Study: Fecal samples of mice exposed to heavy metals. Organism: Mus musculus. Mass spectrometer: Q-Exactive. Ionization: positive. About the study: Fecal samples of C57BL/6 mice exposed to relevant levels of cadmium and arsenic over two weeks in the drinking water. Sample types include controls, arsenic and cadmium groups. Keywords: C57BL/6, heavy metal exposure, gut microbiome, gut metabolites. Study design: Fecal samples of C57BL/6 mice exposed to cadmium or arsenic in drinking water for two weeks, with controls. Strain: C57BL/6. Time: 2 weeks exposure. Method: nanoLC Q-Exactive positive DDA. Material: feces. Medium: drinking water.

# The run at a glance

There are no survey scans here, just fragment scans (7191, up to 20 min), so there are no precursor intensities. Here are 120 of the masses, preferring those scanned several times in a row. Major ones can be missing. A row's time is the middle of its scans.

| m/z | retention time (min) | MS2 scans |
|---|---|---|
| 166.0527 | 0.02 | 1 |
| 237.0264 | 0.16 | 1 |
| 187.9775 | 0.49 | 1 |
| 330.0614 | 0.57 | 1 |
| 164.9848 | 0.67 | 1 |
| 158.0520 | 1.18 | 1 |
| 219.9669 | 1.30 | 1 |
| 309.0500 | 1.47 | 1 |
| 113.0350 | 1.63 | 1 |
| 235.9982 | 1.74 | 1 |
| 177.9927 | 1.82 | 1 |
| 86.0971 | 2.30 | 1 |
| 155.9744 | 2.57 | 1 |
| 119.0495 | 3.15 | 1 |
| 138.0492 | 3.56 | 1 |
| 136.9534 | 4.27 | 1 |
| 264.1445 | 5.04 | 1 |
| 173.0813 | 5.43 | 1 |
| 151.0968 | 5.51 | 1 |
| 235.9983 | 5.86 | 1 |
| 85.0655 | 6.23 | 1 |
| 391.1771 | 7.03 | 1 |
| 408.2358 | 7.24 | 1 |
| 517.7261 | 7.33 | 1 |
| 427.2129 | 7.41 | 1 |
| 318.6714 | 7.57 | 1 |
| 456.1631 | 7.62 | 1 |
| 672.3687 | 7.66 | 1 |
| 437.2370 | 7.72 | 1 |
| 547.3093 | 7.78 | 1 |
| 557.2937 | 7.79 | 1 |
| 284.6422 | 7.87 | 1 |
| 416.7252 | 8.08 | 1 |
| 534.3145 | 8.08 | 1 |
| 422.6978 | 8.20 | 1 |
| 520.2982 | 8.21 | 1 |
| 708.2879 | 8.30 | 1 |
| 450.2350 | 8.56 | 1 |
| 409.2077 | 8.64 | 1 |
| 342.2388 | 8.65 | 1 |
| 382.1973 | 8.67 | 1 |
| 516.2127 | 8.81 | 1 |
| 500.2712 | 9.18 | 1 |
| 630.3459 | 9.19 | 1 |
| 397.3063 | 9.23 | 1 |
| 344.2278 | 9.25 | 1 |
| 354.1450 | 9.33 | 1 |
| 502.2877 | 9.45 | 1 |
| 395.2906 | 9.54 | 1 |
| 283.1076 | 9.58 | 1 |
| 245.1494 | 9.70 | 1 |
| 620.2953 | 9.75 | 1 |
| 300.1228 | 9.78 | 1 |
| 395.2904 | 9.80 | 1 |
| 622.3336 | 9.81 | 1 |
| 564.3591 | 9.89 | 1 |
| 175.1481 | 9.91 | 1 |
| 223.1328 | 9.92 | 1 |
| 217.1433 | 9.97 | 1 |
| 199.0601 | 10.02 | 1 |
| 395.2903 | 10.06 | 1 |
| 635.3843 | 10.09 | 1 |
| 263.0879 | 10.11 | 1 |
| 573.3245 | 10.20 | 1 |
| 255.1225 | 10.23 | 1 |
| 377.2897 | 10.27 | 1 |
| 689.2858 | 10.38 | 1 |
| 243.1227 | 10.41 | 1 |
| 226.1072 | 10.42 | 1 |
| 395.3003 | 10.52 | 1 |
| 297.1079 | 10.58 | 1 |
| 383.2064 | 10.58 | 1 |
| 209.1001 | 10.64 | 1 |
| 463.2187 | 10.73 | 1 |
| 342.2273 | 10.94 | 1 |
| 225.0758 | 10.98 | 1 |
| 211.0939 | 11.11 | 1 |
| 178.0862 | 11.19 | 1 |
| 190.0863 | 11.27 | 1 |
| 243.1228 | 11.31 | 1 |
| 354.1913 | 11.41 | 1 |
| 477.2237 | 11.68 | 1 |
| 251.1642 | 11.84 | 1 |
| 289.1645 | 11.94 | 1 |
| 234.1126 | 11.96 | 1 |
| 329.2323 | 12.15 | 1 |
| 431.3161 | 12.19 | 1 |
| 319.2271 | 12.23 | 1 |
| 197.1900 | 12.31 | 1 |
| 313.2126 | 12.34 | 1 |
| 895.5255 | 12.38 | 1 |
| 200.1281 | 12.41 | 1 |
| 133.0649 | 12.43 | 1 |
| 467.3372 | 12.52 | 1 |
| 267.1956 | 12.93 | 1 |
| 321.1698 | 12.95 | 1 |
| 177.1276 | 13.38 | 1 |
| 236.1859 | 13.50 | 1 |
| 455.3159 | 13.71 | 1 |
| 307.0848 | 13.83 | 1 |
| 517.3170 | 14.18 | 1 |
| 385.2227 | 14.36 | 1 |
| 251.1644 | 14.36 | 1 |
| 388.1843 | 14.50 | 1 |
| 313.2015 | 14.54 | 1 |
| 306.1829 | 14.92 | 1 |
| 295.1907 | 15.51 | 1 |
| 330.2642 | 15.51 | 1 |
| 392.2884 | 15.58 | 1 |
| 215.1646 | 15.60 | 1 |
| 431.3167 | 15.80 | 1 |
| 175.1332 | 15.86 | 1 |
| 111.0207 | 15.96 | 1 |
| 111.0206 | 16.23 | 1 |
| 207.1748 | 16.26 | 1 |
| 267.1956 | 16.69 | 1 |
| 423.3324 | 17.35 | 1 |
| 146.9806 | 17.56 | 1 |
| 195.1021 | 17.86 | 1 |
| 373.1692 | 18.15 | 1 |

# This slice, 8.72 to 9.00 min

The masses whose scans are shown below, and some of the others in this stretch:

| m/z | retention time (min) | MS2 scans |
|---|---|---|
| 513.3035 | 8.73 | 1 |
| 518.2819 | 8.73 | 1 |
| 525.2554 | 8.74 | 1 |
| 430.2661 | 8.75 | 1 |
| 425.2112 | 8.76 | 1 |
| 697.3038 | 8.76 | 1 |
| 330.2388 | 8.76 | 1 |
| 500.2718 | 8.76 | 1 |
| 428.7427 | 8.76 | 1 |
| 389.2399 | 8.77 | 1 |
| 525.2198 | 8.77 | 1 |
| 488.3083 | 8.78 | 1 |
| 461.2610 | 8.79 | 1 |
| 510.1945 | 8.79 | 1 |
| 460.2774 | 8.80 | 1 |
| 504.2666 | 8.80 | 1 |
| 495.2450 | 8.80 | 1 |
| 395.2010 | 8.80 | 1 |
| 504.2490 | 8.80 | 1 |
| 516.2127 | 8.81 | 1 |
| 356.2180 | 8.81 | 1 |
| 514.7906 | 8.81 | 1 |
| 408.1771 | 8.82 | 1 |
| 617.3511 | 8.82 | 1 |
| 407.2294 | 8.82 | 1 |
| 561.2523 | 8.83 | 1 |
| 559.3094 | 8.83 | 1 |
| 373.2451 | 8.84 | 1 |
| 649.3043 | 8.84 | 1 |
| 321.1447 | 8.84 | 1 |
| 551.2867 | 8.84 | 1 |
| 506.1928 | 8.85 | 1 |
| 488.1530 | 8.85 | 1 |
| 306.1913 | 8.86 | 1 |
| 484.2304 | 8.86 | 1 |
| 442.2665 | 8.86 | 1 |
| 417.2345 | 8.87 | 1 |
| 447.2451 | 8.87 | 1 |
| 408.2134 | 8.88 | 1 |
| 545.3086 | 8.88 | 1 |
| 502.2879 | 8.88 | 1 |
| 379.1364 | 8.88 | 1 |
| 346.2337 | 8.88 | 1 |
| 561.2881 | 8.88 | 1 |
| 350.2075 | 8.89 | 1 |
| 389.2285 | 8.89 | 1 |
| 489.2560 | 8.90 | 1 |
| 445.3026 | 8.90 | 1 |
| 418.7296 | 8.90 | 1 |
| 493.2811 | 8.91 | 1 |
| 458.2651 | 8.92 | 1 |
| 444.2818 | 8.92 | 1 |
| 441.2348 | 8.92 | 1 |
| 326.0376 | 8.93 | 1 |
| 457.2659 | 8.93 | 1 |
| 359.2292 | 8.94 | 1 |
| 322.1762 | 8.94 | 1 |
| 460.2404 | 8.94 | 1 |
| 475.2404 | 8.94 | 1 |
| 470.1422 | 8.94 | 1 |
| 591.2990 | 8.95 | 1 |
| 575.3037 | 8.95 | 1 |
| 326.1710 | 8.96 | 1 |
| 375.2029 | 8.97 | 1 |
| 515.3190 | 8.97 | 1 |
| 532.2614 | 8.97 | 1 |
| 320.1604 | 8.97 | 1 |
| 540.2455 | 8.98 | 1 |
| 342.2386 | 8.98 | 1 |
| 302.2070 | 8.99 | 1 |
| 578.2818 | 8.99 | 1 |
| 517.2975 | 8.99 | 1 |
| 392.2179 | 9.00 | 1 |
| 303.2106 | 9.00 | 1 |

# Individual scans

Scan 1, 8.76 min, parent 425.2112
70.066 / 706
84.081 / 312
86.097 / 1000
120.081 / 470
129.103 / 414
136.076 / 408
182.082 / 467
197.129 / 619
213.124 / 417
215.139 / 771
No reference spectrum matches. Candidate ion formulas, none certain: C21H33N2O5S+ 0.39. Low-mass fragments fit 120.081 C8H10N+, 86.097 C5H12N+, 84.081 C5H10N+, 70.066 C4H8N+. Possible markers: 120.081 (phenylalanine immonium), 86.097 (leucine or isoleucine immonium), 84.081 (lysine or pipecolate immonium).

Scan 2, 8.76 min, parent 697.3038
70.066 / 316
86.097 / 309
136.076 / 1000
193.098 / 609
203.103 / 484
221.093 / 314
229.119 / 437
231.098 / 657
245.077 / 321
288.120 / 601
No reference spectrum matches. No confident formula. Low-mass fragments fit 86.097 C5H12N+, 70.066 C4H8N+. Possible markers: 86.097 (leucine or isoleucine immonium), 70.066 (proline immonium).

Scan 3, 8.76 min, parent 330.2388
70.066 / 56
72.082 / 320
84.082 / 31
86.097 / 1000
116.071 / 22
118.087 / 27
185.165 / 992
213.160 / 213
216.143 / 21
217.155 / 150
C16H32N3O4+; most likely C16H31N3O4 as [M+H]+. No structure assigned.
Assigned peaks:
- m/z 70.066 C4H8N+
- m/z 72.082 C4H10N+
- m/z 86.097 C5H12N+
- m/z 185.165 C10H21N2O+
- m/z 213.160 C11H21N2O2+
- m/z 217.155 C10H21N2O3+
Ranked candidates for C16H31N3O4 [M+H]+:
- 11% Leu-Val-Val, CC(C)CC(N)C(=O)NC(C(=O)NC(C(=O)O)C(C)C)C(C)C
- 5% Ile-Val-Val, CCC(C)C(N)C(=O)NC(C(=O)NC(C(=O)O)C(C)C)C(C)C
- 5% Val-Ile-Val, CCC(C)C(NC(=O)C(N)C(C)C)C(=O)NC(C(=O)O)C(C)C
- 3% Val-Leu-Val, CC(C)CC(NC(=O)C(N)C(C)C)C(=O)NC(C(=O)O)C(C)C
- 76% not listed

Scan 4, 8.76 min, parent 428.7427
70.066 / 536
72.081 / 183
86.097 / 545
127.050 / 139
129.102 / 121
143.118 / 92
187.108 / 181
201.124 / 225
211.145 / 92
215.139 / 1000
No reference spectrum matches. No confident formula. Low-mass fragments fit 127.050 C5H7N2O2+, 86.097 C5H12N+, 72.081 C4H10N+, 70.066 C4H8N+. Possible markers: 86.097 (leucine or isoleucine immonium), 70.066 (proline immonium).

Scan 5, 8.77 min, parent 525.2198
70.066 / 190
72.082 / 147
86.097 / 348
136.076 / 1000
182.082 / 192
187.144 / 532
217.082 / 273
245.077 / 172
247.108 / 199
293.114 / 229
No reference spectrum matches. No confident formula. Low-mass fragments fit 86.097 C5H12N+, 72.082 C4H10N+, 70.066 C4H8N+. Possible markers: 86.097 (leucine or isoleucine immonium), 70.066 (proline immonium).

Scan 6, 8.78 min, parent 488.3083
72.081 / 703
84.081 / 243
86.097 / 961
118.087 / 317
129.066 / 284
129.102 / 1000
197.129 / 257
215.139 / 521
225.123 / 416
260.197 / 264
C22H42N5O7+; most likely C22H41N5O7 as [M+H]+. No structure assigned. Class: Polypeptides.
Assigned peaks:
- m/z 72.081 C4H10N+
- m/z 84.081 C5H10N+
- m/z 86.097 C5H12N+
- m/z 118.087 C5H12NO2+
- m/z 129.066 C5H9N2O2+
- m/z 129.102 C6H13N2O+
- m/z 197.129 C10H17N2O2+
- m/z 215.139 C10H19N2O3+
- m/z 225.123 C11H17N2O3+
- m/z 260.197 C12H26N3O3+

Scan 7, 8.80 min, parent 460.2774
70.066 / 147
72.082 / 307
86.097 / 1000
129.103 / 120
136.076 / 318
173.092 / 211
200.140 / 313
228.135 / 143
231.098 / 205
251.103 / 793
[M+H]+ of C20H37N5O7; a weak lead is CCC(C)C(NC(=O)C(NC(=O)C(CC(N)=O)NC(=O)C(N)CC(C)C)C(C)O)C(=O)O or something close to it.
Assigned peaks:
- m/z 70.066 C4H8N+
- m/z 72.082 C4H10N+
- m/z 86.097 C5H12N+
- m/z 129.103 C6H13N2O+
- m/z 136.076 C8H10NO+
- m/z 173.092 C7H13N2O3+
- m/z 200.140 C9H18N3O2+
- m/z 228.135 C10H18N3O3+
- m/z 231.098 C9H15N2O5+
- m/z 251.103 C12H15N2O4+

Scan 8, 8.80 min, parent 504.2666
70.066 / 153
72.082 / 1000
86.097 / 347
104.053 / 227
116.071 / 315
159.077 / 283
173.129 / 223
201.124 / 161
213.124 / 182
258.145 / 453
C21H38N5O9+; most likely C21H37N5O9 as [M+H]+. No structure assigned. This scan alone may not settle the call.
Assigned peaks:
- m/z 70.066 C4H8N+
- m/z 72.082 C4H10N+
- m/z 86.097 C5H12N+
- m/z 116.071 C5H10NO2+
- m/z 159.077 C6H11N2O3+
- m/z 173.129 C8H17N2O2+
- m/z 201.124 C9H17N2O3+
- m/z 213.124 C10H17N2O3+
- m/z 258.145 C11H20N3O4+

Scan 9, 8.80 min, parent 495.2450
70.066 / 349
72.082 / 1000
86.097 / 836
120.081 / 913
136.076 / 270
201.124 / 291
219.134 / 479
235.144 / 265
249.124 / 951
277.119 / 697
C23H35N4O8+; most likely C23H34N4O8 as [M+H]+. No structure assigned.
Assigned peaks:
- m/z 70.066 C4H8N+
- m/z 72.082 C4H10N+
- m/z 86.097 C5H12N+
- m/z 120.081 C8H10N+
- m/z 136.076 C8H10NO+
- m/z 201.124 C9H17N2O3+
- m/z 219.134 C9H19N2O4+
- m/z 235.144 C13H19N2O2+
- m/z 249.124 C13H17N2O3+
- m/z 277.119 C14H17N2O4+

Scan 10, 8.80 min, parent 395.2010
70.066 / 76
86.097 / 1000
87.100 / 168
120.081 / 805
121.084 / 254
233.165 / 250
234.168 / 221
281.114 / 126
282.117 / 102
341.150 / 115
C19H28N3O6+; most likely C19H27N3O6 as [M+H]+. No structure assigned. Class: Carboxylic acids and derivatives. What was isolated is the M+1 isotope of that ion.

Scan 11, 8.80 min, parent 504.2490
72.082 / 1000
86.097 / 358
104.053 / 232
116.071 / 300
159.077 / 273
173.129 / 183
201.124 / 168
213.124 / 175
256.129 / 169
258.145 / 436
C21H38N5O7S+; most likely C21H37N5O7S as [M+H]+. No structure assigned.
Assigned peaks:
- m/z 72.082 C4H10N+
- m/z 86.097 C5H12N+
- m/z 104.053 C4H10NS+
- m/z 116.071 C5H10NO2+
- m/z 159.077 C6H11N2O3+
- m/z 173.129 C8H17N2O2+
- m/z 201.124 C9H17N2O3+
- m/z 213.124 C10H17N2O3+
- m/z 258.145 C17H22S+•

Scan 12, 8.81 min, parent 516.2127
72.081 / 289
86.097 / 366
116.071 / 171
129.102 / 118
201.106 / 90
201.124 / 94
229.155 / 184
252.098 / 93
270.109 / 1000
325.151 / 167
C21H34N5O8S+; most likely C21H33N5O8S as [M+H]+. No structure assigned. This scan alone may not settle the call.
Assigned peaks:
- m/z 72.081 C4H10N+
- m/z 86.097 C5H12N+
- m/z 116.071 C5H10NO2+
- m/z 129.102 C6H13N2O+
- m/z 201.106 C9H17N2OS+
- m/z 201.124 C9H17N2O3+

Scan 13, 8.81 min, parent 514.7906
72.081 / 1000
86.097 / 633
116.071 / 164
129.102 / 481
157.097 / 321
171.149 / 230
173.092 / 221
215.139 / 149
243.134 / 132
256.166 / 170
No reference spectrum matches. No confident formula. Low-mass fragments fit 173.092 C7H13N2O3+, 116.071 C5H10NO2+, 86.097 C5H12N+, 72.081 C4H10N+. Possible markers: 86.097 (leucine or isoleucine immonium).

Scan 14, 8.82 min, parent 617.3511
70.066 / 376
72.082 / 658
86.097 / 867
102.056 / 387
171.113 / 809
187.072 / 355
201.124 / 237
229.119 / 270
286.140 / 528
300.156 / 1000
Tentative composition C27H49N6O10+.
Assigned peaks:
- m/z 70.066 C4H8N+
- m/z 72.082 C4H10N+
- m/z 86.097 C5H12N+
- m/z 102.056 C4H8NO2+
- m/z 171.113 C8H15N2O2+
- m/z 187.072 C7H11N2O4+
- m/z 201.124 C9H17N2O3+
- m/z 229.119 C10H17N2O4+
- m/z 286.140 C12H20N3O5+
- m/z 300.156 C13H22N3O5+

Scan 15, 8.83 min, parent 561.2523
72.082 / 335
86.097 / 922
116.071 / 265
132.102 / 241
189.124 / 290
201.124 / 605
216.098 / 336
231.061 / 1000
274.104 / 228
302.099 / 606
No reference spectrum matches. No confident formula. Low-mass fragments fit 116.071 C5H10NO2+, 86.097 C5H12N+, 72.082 C4H10N+. Possible markers: 86.097 (leucine or isoleucine immonium).

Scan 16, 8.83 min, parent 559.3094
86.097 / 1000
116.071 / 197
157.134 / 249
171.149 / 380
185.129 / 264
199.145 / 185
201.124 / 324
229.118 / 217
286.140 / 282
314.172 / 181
Tentative composition C24H43N6O9+. Another ion of the same compound would help confirm this.
Assigned peaks:
- m/z 86.097 C5H12N+
- m/z 116.071 C5H10NO2+
- m/z 157.134 C8H17N2O+
- m/z 171.149 C9H19N2O+
- m/z 185.129 C9H17N2O2+
- m/z 199.145 C10H19N2O2+
- m/z 201.124 C9H17N2O3+
- m/z 229.118 C10H17N2O4+
- m/z 286.140 C12H20N3O5+
- m/z 314.172 C14H24N3O5+

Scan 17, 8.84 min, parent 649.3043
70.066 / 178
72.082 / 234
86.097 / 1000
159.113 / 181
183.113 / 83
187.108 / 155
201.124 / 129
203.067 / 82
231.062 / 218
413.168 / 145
Tentative composition C26H45N6O13+.
Assigned peaks:
- m/z 70.066 C4H8N+
- m/z 72.082 C4H10N+
- m/z 86.097 C5H12N+
- m/z 159.113 C7H15N2O2+
- m/z 183.113 C9H15N2O2+
- m/z 187.108 C8H15N2O3+
- m/z 201.124 C9H17N2O3+
- m/z 203.067 C7H11N2O5+
- m/z 231.062 C8H11N2O6+
Ranked candidates for C26H44N6O13 [M+H]+:
- 16% CCC(C)C(N)C(=O)NC(CCC(=O)O)C(=O)NC(CO)C(=O)NC(C(=O)NC(CO)C(=O)NC(CC(=O)O)C(=O)O)C(C)C
- 5% CCC(C)C(N)C(=O)NC(CO)C(=O)NC(C(=O)NC(CC(=O)O)C(=O)NC(CC(=O)O)C(=O)NC(CO)C(=O)O)C(C)CC (in silico)
- 79% not listed

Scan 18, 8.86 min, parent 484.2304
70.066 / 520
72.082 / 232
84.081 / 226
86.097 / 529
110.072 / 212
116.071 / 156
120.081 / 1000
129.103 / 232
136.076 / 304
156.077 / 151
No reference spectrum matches. No confident formula. Low-mass fragments fit 156.077 C6H10N3O2+, 120.081 C8H10N+, 116.071 C5H10NO2+, 110.072 C5H8N3+, 86.097 C5H12N+, 84.081 C5H10N+, 72.082 C4H10N+, 70.066 C4H8N+. Possible markers: 120.081 (phenylalanine immonium), 110.072 (histidine immonium), 86.097 (leucine or isoleucine immonium).

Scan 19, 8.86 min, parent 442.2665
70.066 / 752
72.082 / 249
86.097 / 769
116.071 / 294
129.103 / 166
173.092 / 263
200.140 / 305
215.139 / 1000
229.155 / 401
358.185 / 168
Appears at about the same time as scan 7, and together they fit one molecule, C20H37N5O7, as [M+H]+ there and [M+H-H2O]+ here. That would make the ion C20H36N5O6+.
Assigned peaks:
- m/z 70.066 C4H8N+
- m/z 72.082 C4H10N+
- m/z 86.097 C5H12N+
- m/z 116.071 C5H10NO2+
- m/z 129.103 C6H13N2O+
- m/z 173.092 C7H13N2O3+
- m/z 200.140 C9H18N3O2+
- m/z 215.139 C10H19N2O3+
- m/z 229.155 C11H21N2O3+
- m/z 358.185 C15H26N4O6+•

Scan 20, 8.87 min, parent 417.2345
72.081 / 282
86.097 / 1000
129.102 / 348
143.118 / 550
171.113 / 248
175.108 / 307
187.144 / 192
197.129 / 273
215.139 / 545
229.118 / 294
C18H33N4O7+; most likely C18H32N4O7 as [M+H]+. No structure assigned.
Assigned peaks:
- m/z 72.081 C4H10N+
- m/z 86.097 C5H12N+
- m/z 129.102 C6H13N2O+
- m/z 143.118 C7H15N2O+
- m/z 171.113 C8H15N2O2+
- m/z 175.108 C7H15N2O3+
- m/z 187.144 C9H19N2O2+
- m/z 197.129 C10H17N2O2+
- m/z 215.139 C10H19N2O3+
- m/z 229.118 C10H17N2O4+

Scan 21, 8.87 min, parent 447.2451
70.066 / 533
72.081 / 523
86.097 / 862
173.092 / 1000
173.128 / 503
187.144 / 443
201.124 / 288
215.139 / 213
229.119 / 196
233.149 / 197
C19H35N4O8+; most likely C19H34N4O8 as [M+H]+. No structure assigned.
Assigned peaks:
- m/z 70.066 C4H8N+
- m/z 72.081 C4H10N+
- m/z 86.097 C5H12N+
- m/z 173.092 C7H13N2O3+
- m/z 173.128 C8H17N2O2+
- m/z 187.144 C9H19N2O2+
- m/z 201.124 C9H17N2O3+
- m/z 215.139 C10H19N2O3+
- m/z 229.119 C10H17N2O4+
- m/z 233.149 C10H21N2O4+

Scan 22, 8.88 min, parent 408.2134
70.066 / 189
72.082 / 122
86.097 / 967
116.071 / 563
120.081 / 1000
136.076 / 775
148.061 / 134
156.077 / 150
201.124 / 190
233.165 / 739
C20H30N3O6+; most likely C20H29N3O6 as [M+H]+. No structure assigned. Class: Polypeptides.
Assigned peaks:
- m/z 70.066 C4H8N+
- m/z 72.082 C4H10N+
- m/z 86.097 C5H12N+
- m/z 116.071 C5H10NO2+
- m/z 120.081 C8H10N+
- m/z 136.076 C8H10NO+
- m/z 148.061 C5H10NO4+
- m/z 156.077 C6H10N3O2+
- m/z 201.124 C9H17N2O3+
- m/z 233.165 C14H21N2O+
Ranked candidates for C20H29N3O6 [M+H]+:
- 17% Ile-Phe-Glu, CCC(C)C(N)C(=O)NC(Cc1ccccc1)C(=O)NC(CCC(=O)O)C(=O)O
- 12% Leu-Phe-Glu, CC(C)CC(N)C(=O)NC(Cc1ccccc1)C(=O)NC(CCC(=O)O)C(=O)O
- 71% not listed

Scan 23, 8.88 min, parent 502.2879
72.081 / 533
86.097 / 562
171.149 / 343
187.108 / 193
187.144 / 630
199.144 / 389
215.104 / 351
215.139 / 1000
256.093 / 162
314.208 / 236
C22H40N5O8+; most likely C22H39N5O8 as [M+H]+. No structure assigned.
Assigned peaks:
- m/z 72.081 C4H10N+
- m/z 86.097 C5H12N+
- m/z 171.149 C9H19N2O+
- m/z 187.108 C8H15N2O3+
- m/z 187.144 C9H19N2O2+
- m/z 199.144 C10H19N2O2+
- m/z 215.104 C9H15N2O4+
- m/z 256.093 C10H14N3O5+
- m/z 314.208 C15H28N3O4+

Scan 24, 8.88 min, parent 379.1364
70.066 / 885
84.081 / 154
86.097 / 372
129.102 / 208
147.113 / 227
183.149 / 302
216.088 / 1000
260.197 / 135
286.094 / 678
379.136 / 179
C15H19N6O6+; most likely C15H18N6O6 as [M+H]+. No structure assigned.
Assigned peaks:
- m/z 70.066 C4H8N+
- m/z 84.081 C5H10N+
- m/z 86.097 C5H12N+
- m/z 129.102 C6H13N2O+
- m/z 286.094 C13H12N5O3+ (loss of C2H7NO3)
- m/z 379.136 C15H19N6O6+ precursor
Ranked candidates for C15H18N6O6 [M+H]+:
- 22% COC(=O)NC(C(=O)O)C(O)Cc1c(C)nc2n(C)c3nc[nH]c3c(=O)n12 (in silico)
- 78% not listed

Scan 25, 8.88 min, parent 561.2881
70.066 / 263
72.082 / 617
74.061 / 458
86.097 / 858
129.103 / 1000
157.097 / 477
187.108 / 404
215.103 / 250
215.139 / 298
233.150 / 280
C23H41N6O10+; most likely C23H40N6O10 as [M+H]+. No structure assigned. Class: Carboxylic acids and derivatives. This scan alone may not settle the call.
Assigned peaks:
- m/z 70.066 C4H8N+
- m/z 72.082 C4H10N+
- m/z 74.061 C3H8NO+
- m/z 86.097 C5H12N+
- m/z 129.103 C6H13N2O+
- m/z 157.097 C7H13N2O2+
- m/z 187.108 C8H15N2O3+
- m/z 215.103 C9H15N2O4+
- m/z 215.139 C10H19N2O3+
- m/z 233.150 C10H21N2O4+

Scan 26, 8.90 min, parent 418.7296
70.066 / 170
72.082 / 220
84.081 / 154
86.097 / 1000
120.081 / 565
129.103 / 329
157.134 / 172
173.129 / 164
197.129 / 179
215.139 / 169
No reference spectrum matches. No confident formula. Low-mass fragments fit 120.081 C8H10N+, 86.097 C5H12N+, 84.081 C5H10N+, 72.082 C4H10N+, 70.066 C4H8N+. Possible markers: 120.081 (phenylalanine immonium), 86.097 (leucine or isoleucine immonium), 84.081 (lysine or pipecolate immonium).

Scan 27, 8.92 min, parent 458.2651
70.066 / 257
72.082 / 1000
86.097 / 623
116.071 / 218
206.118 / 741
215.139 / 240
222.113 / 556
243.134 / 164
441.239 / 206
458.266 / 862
C25H36N3O5+; most likely C25H35N3O5 as [M+H]+. No structure assigned.
Assigned peaks:
- m/z 70.066 C4H8N+
- m/z 72.082 C4H10N+
- m/z 86.097 C5H12N+
- m/z 116.071 C5H10NO2+
- m/z 206.118 C12H16NO2+
- m/z 215.139 C10H19N2O3+
- m/z 222.113 C12H16NO3+
- m/z 243.134 C11H19N2O4+
- m/z 441.239 C25H33N2O5+ (loss of NH3)
- m/z 458.266 C25H36N3O5+ precursor

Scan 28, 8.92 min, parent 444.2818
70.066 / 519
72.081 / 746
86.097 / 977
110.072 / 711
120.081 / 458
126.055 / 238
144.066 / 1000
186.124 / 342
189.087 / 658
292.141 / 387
C20H38N5O6+; most likely C20H37N5O6 as [M+H]+. No structure assigned. This scan alone may not settle the call.
Assigned peaks:
- m/z 70.066 C4H8N+
- m/z 72.081 C4H10N+
- m/z 86.097 C5H12N+
- m/z 110.072 C5H8N3+
- m/z 120.081 C8H10N+
- m/z 126.055 C6H8NO2+
- m/z 144.066 C6H10NO3+
- m/z 186.124 C8H16N3O2+
- m/z 189.087 C7H13N2O4+

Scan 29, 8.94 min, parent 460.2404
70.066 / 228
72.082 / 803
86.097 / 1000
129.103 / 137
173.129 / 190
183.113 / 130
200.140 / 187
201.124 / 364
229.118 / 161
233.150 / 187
C19H34N5O8+; most likely C19H33N5O8 as [M+H]+. No structure assigned. This scan alone may not settle the call.
Assigned peaks:
- m/z 70.066 C4H8N+
- m/z 72.082 C4H10N+
- m/z 86.097 C5H12N+
- m/z 129.103 C6H13N2O+
- m/z 173.129 C8H17N2O2+
- m/z 183.113 C9H15N2O2+
- m/z 200.140 C9H18N3O2+
- m/z 201.124 C9H17N2O3+
- m/z 229.118 C10H17N2O4+
- m/z 233.150 C10H21N2O4+

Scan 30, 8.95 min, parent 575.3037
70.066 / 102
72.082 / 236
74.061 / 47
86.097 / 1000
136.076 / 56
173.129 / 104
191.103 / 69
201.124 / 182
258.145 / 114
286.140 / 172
Tentative composition C24H43N6O10+.
Assigned peaks:
- m/z 70.066 C4H8N+
- m/z 72.082 C4H10N+
- m/z 74.061 C3H8NO+
- m/z 86.097 C5H12N+
- m/z 136.076 C8H10NO+
- m/z 173.129 C8H17N2O2+
- m/z 191.103 C7H15N2O4+
- m/z 201.124 C9H17N2O3+
- m/z 258.145 C11H20N3O4+
- m/z 286.140 C12H20N3O5+

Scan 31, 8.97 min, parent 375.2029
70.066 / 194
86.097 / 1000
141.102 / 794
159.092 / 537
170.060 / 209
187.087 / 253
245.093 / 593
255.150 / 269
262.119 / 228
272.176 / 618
[M+H]+ of C19H26N4O4; a weak lead is CCC(C)C(N)C(=O)NC(Cc1c[nH]c2ccccc12)C(=O)NCC(=O)O or something close to it. Class: Polypeptides.
Assigned peaks:
- m/z 70.066 C4H8N+
- m/z 86.097 C5H12N+
- m/z 141.102 C7H13N2O+
- m/z 159.092 C10H11N2+
- m/z 170.060 C11H8NO+
- m/z 187.087 C11H11N2O+
- m/z 245.093 C13H13N2O3+
- m/z 255.150 C16H19N2O+
- m/z 262.119 C13H16N3O3+
- m/z 272.176 C16H22N3O+

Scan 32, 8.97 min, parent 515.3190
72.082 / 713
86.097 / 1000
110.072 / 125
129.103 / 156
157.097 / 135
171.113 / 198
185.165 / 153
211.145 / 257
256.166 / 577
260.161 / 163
C23H43N6O7+; most likely C23H42N6O7 as [M+H]+. No structure assigned. This scan alone may not settle the call.
Assigned peaks:
- m/z 72.082 C4H10N+
- m/z 86.097 C5H12N+
- m/z 110.072 C5H8N3+
- m/z 129.103 C6H13N2O+
- m/z 157.097 C7H13N2O2+
- m/z 171.113 C8H15N2O2+
- m/z 185.165 C10H21N2O+
- m/z 211.145 C11H19N2O2+
- m/z 256.166 C12H22N3O3+
- m/z 260.161 C11H22N3O4+

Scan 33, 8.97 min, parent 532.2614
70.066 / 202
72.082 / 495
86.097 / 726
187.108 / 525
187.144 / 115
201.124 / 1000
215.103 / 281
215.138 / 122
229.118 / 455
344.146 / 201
C22H38N5O10+; most likely C22H37N5O10 as [M+H]+. No structure assigned. This scan alone may not settle the call.
Assigned peaks:
- m/z 70.066 C4H8N+
- m/z 72.082 C4H10N+
- m/z 86.097 C5H12N+
- m/z 187.108 C8H15N2O3+
- m/z 201.124 C9H17N2O3+
- m/z 215.103 C9H15N2O4+
- m/z 229.118 C10H17N2O4+
- m/z 344.146 C14H22N3O7+

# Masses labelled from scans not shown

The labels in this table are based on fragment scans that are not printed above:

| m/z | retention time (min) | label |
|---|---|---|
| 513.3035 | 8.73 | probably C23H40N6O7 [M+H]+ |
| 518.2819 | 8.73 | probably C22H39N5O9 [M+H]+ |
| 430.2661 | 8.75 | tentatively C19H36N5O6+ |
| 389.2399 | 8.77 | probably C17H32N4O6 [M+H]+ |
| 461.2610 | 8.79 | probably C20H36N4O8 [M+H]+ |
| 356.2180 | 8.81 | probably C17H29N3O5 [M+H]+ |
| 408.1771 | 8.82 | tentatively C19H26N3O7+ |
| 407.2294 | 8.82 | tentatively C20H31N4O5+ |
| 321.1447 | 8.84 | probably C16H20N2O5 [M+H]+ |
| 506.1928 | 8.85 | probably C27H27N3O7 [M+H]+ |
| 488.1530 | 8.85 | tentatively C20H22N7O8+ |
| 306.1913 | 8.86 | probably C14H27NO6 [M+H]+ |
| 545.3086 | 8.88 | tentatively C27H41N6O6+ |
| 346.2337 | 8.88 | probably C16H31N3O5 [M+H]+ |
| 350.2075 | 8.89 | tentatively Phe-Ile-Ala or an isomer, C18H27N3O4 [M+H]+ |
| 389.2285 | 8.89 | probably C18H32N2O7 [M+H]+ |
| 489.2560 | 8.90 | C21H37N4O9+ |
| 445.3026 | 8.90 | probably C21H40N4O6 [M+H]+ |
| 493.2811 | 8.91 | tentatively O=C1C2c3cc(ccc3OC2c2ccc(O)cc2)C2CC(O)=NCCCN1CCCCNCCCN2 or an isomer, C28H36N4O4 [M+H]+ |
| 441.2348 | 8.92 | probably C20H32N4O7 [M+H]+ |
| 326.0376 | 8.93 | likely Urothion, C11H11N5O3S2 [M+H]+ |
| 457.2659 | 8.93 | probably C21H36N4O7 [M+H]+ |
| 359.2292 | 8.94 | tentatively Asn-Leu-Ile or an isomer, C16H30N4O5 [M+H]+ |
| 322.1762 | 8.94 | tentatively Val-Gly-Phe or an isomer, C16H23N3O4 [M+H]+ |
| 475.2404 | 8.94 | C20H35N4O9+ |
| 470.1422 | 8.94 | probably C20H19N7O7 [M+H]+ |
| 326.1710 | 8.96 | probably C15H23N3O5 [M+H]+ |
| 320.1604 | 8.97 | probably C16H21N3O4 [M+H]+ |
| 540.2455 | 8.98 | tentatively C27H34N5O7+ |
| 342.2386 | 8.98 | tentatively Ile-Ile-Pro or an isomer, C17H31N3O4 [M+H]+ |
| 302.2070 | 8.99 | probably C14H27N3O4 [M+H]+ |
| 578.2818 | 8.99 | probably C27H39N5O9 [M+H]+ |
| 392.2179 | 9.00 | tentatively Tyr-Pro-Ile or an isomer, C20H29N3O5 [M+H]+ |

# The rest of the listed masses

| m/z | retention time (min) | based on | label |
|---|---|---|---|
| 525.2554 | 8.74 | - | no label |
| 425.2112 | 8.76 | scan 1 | no label |
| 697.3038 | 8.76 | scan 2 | no label |
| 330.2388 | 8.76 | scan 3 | probably C16H31N3O4 [M+H]+ |
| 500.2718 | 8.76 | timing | probably [M+H-H2O]+ of the molecule that gives 518.2819 (C22H39N5O9) |
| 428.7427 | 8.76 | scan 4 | no label |
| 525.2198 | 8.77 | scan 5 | no label |
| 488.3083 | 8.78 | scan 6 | probably C22H41N5O7 [M+H]+ |
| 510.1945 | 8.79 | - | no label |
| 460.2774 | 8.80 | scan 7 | tentatively CCC(C)C(NC(=O)C(NC(=O)C(CC(N)=O)NC(=O)C(N)CC(C)C)C(C)O)C(=O)O or an isomer, C20H37N5O7 [M+H]+ |
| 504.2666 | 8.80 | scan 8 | probably C21H37N5O9 [M+H]+ |
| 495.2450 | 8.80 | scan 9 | probably C23H34N4O8 [M+H]+ |
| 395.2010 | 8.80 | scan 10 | perhaps an isotope peak of C19H28N3O6+ |
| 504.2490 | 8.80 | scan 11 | probably C21H37N5O7S [M+H]+ |
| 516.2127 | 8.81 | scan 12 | probably C21H33N5O8S [M+H]+ |
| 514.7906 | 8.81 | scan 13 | no label |
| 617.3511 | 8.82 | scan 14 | tentatively C27H49N6O10+ |
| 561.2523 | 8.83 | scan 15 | no label |
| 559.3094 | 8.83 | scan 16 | tentatively C24H43N6O9+ |
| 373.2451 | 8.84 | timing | probably [M+NH4]+ of the molecule that gives 356.2180 (C17H29N3O5) |
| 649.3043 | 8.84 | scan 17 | tentatively C26H45N6O13+ |
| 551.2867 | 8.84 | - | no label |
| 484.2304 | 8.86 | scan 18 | no label |
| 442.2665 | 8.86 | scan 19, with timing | probably [M+H-H2O]+ of the molecule that gives 460.2774 (C20H37N5O7) |
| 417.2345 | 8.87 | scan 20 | probably C18H32N4O7 [M+H]+ |
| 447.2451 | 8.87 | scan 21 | probably C19H34N4O8 [M+H]+ |
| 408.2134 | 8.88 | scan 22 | probably C20H29N3O6 [M+H]+ |
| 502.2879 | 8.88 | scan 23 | probably C22H39N5O8 [M+H]+ |
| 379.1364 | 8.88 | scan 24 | probably C15H18N6O6 [M+H]+ |
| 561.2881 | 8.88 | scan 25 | probably C23H40N6O10 [M+H]+ |
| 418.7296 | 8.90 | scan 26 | no label |
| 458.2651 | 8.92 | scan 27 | probably C25H35N3O5 [M+H]+ |
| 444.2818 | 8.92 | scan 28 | probably C20H37N5O6 [M+H]+ |
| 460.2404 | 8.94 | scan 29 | probably C19H33N5O8 [M+H]+ |
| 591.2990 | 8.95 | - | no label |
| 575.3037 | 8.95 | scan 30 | tentatively C24H43N6O10+ |
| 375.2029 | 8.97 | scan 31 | tentatively CCC(C)C(N)C(=O)NC(Cc1c[nH]c2ccccc12)C(=O)NCC(=O)O or an isomer, C19H26N4O4 [M+H]+ |
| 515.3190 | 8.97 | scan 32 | probably C23H42N6O7 [M+H]+ |
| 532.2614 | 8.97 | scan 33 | probably C22H37N5O10 [M+H]+ |
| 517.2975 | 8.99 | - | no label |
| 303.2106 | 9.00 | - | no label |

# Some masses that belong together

- At 8.73 min, 2 masses probably come from one molecule, C22H39N5O9: 518.2819 [M+H]+ and 500.2718 [M+H-H2O]+.
- At 8.80 min, 2 masses probably come from one molecule, tentatively CCC(C)C(NC(=O)C(NC(=O)C(CC(N)=O)NC(=O)C(N)CC(C)C)C(C)O)C(=O)O or an isomer (C20H37N5O7): 460.2774 [M+H]+ and 442.2665 [M+H-H2O]+.
- At 8.81 min, 2 masses probably come from one molecule, C17H29N3O5: 356.2180 [M+H]+ and 373.2451 [M+NH4]+.